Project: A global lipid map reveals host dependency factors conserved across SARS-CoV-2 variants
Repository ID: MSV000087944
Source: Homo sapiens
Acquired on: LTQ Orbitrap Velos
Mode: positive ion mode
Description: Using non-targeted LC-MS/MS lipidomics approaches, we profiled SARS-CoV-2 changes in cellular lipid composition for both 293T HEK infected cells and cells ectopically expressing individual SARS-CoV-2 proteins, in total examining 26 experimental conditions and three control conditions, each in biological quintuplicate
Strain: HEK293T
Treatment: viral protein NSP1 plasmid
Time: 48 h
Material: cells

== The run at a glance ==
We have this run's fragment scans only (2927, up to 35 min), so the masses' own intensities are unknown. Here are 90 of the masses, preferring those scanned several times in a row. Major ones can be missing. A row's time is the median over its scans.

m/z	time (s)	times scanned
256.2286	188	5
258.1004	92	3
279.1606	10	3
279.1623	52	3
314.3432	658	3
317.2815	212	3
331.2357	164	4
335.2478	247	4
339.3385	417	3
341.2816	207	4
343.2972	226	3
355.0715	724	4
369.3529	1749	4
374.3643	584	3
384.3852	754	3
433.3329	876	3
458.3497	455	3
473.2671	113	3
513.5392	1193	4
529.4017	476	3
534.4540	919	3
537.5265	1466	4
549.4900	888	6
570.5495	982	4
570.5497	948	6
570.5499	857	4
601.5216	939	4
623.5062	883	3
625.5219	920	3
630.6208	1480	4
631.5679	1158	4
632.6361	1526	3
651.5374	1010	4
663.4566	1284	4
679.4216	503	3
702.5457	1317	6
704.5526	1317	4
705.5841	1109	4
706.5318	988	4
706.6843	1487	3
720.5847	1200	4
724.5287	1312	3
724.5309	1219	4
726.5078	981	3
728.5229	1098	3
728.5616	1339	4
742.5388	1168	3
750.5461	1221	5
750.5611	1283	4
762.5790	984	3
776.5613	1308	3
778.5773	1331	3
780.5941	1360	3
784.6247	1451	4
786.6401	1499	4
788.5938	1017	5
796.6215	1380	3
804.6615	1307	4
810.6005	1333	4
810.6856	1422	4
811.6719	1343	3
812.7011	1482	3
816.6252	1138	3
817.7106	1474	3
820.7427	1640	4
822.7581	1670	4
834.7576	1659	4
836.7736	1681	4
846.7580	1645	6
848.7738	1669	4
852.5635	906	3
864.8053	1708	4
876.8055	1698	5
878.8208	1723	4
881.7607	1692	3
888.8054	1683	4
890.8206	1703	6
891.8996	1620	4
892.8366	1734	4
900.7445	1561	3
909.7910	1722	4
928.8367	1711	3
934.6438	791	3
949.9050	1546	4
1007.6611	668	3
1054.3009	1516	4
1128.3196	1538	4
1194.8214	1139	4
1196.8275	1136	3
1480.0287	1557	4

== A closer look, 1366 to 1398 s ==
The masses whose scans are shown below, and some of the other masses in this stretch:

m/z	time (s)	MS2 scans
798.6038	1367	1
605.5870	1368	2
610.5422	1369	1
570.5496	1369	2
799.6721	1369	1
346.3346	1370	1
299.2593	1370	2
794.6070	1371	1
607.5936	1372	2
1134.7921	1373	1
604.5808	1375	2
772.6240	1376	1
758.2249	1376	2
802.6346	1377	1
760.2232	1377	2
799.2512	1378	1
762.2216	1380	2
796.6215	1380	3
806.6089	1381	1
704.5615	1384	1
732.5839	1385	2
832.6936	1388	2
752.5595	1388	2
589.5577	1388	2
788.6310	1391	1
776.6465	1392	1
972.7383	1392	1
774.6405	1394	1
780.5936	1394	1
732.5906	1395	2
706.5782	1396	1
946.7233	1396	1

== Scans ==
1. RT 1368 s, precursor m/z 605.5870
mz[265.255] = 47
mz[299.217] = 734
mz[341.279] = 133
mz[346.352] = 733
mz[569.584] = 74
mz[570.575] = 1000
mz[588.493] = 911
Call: Reads as inorganic or metal-containing ion. A better scan would help confirm this. Confidence 0.78.

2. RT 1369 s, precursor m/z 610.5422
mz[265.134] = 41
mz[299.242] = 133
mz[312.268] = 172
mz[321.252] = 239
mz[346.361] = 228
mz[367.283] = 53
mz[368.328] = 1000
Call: Tentative composition C37H72NO5+. A better scan would help confirm this.

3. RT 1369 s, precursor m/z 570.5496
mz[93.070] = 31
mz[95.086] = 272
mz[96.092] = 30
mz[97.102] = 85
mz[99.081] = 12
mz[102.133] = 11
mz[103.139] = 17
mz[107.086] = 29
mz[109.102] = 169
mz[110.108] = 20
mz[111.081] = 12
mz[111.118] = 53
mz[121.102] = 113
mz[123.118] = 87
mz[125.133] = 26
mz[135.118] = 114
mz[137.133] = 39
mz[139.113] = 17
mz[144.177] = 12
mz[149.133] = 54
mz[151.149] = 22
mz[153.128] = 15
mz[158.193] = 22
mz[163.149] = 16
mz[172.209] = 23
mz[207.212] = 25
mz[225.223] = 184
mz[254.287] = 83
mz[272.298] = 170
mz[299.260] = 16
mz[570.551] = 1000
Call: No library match. No formula scored well. Fragments with one fitting formula: 163.149 C12H19+, 153.128 C10H17O+, 151.149 C11H19+, 149.133 C11H17+, 139.113 C9H15O+, 137.133 C10H17+, 135.118 C10H15+, 125.133 C9H17+, 123.118 C9H15+, 121.102 C9H13+, 111.118 C8H15+, 109.102 C8H13+, 107.086 C8H11+, 97.102 C7H13+, 95.086 C7H11+, 93.070 C7H9+.

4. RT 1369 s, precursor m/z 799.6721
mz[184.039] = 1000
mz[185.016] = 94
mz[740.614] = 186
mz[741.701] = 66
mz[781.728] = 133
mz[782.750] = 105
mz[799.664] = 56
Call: Tentative composition C46H92N2O6P+. A better scan would help confirm this.

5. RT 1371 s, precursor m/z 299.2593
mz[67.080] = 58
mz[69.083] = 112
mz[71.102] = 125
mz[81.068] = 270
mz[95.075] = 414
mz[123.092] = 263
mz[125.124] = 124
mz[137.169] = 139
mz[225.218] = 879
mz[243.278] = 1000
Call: Tentative composition C18H35O3+. A better scan would help confirm this. Much of the strong signal is not assigned to this ion.

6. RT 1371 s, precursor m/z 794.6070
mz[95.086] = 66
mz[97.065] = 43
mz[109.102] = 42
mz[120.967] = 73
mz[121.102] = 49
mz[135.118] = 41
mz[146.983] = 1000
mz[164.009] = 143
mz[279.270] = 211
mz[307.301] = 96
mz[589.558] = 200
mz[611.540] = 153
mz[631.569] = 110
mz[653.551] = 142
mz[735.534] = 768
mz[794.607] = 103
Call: A weak lead: PC O-36:2, C44H86NO7P, [M+Na]+. Confidence 0.64.
Assigned peaks:
- m/z 794.607 precursor
- m/z 735.534 C41H77NaO7P+ (loss of C3H9N)
- m/z 589.558 C39H73O3+
- m/z 307.301 C21H39O+
- m/z 279.270 C19H35O+
- m/z 164.009 C2H8NNaO4P+
- m/z 146.983 C2H5NaO4P+
- m/z 135.118 C10H15+
- m/z 121.102 C9H13+
- m/z 109.102 C8H13+
- m/z 97.065 C6H9O+
- m/z 95.086 C7H11+

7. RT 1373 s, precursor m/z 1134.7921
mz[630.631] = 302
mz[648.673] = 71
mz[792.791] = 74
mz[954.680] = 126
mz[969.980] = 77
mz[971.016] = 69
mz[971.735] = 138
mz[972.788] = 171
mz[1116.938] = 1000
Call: Tentative composition C60H112NO18+.

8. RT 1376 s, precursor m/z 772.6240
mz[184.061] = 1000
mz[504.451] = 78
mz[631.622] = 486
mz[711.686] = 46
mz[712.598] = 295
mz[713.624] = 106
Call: Tentative composition C44H87NO7P+. Confidence 0.86. Class: Glycerophospholipids.
Assigned peaks:
- m/z 713.624 C43H86O5P+ (loss of CHNO2)
- m/z 184.061 C8H10NO4+

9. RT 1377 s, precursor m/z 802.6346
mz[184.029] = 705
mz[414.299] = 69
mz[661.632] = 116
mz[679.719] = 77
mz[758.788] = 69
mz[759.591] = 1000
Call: Likely formula C45H88NO8P ([M+H]+, ion C45H89NO8P+). A better scan would help confirm this. Confidence 0.81.
Assigned peaks:
- m/z 759.591 C43H84O8P+ (loss of C2H5N)
- m/z 414.299 C19H45NO6P+
- m/z 184.029 C8H9O3P+•

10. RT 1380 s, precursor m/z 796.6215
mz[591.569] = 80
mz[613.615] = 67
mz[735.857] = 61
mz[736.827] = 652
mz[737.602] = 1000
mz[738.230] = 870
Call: Tentative composition C44H88NNaO7P+. A better scan would help confirm this. Much of the strong signal is not assigned to this ion.

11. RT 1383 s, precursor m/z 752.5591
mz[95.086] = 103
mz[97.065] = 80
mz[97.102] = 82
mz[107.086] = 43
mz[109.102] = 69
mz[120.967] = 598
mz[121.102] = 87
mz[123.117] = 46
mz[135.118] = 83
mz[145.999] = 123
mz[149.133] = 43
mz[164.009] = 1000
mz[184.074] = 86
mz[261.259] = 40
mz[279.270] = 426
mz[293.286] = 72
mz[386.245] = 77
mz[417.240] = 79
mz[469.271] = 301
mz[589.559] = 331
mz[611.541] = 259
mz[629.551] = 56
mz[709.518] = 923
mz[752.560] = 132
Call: Tentative composition C41H80NNaO7P+. Confidence 0.86. Class: Glycerophospholipids. A better scan would help confirm this.
Assigned peaks:
- m/z 752.560 precursor
- m/z 709.518 C39H75NaO7P+ (loss of C2H5N)
- m/z 629.551 C39H74NaO4+ (loss of C2H6NO3P)
- m/z 611.541 C39H72NaO3+ (loss of C2H8NO4P)
- m/z 589.559 C39H73O3+ (loss of C2H7NNaO4P)
- m/z 469.271 C23H43NaO6P+
- m/z 417.240 C19H39NaO6P+
- m/z 386.245 C18H38NNaO4P+
- m/z 293.286 C20H37O+
- m/z 279.270 C19H35O+
- m/z 261.259 C19H33+
- m/z 164.009 C2H8NNaO4P+
- m/z 149.133 C11H17+
- m/z 145.999 C2H6NNaO3P+
- m/z 135.118 C10H15+
- m/z 123.117 C9H15+
- m/z 121.102 C9H13+
- m/z 109.102 C8H13+
- m/z 107.086 C8H11+
- m/z 97.102 C7H13+
- m/z 97.065 C6H9O+
- m/z 95.086 C7H11+

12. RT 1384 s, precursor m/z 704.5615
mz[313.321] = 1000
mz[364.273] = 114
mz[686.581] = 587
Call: Tentative composition C39H79NO7P+. A better scan would help confirm this. Much of the strong signal is not assigned to this ion.

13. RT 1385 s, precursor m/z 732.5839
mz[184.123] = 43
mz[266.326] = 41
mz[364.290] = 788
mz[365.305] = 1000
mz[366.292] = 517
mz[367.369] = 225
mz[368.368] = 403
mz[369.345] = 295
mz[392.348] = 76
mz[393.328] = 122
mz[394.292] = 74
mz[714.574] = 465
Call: Tentative composition C41H81NO7P+. The selected precursor is its M+2 isotope peak. Confidence 0.71.

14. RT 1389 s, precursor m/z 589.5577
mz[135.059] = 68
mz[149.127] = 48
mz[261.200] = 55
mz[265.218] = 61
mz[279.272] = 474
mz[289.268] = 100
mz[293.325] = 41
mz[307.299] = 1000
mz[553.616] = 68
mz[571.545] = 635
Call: Tentative composition C39H73O3+. A better scan would help confirm this.

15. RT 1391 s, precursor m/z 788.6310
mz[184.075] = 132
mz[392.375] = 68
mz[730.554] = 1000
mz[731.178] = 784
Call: A weak lead: SM 38:3;O3, C43H83N2O7P, [M+NH4]+. Confidence 0.63.
Assigned peaks:
- m/z 730.554 C39H77N3O7P+ (loss of C4H10)
- m/z 184.075 C5H15NO4P+

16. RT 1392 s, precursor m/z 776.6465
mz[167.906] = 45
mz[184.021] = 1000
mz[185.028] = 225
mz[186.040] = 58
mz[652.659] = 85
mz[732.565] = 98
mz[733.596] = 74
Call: Tentative composition C44H89NO7P+. The selected precursor is its M+2 isotope peak.

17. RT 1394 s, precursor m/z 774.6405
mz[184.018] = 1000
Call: Tentative composition C44H89NO7P+. A better scan would help confirm this. Much of the strong signal is not assigned to this ion.

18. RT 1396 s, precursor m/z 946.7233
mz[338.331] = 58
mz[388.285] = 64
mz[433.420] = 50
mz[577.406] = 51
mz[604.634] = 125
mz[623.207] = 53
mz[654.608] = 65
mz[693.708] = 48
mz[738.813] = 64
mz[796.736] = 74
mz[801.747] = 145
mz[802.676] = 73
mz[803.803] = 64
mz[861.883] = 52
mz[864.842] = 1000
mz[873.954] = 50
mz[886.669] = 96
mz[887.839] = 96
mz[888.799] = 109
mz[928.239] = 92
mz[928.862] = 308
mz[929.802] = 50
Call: Tentative composition C52H100NO13+. A better scan would help confirm this. Much of the strong signal is not assigned to this ion.

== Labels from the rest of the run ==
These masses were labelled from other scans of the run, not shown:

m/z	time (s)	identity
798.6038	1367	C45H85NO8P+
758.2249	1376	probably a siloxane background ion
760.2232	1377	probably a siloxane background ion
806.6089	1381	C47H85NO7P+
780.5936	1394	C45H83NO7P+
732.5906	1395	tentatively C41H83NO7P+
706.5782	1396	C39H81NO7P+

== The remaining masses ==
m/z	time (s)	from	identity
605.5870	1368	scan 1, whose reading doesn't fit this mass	unknown
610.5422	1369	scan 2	tentatively C37H72NO5+
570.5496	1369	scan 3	unknown
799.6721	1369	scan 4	tentatively C46H92N2O6P+
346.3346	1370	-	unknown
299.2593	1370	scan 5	tentatively C18H35O3+ (the spectrum may be mixed)
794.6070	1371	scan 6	tentatively PC O-36:2, C44H86NO7P [M+Na]+
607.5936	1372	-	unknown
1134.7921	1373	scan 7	tentatively C60H112NO18+
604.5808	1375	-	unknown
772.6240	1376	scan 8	tentatively C44H87NO7P+
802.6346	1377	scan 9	probably C45H88NO8P [M+H]+
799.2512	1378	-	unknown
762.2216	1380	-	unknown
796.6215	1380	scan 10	tentatively C44H88NNaO7P+ (the spectrum may be mixed)
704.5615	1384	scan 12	tentatively C39H79NO7P+ (the spectrum may be mixed)
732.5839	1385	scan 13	perhaps an isotope peak of C41H81NO7P+
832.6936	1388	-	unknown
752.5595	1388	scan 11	tentatively C41H80NNaO7P+
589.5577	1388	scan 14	tentatively C39H73O3+
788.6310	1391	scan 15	tentatively SM 38:3;O3, C43H83N2O7P [M+NH4]+
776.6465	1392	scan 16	perhaps an isotope peak of C44H89NO7P+
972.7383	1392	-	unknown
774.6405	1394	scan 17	tentatively C44H89NO7P+ (the spectrum may be mixed)
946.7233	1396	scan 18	tentatively C52H100NO13+ (the spectrum may be mixed)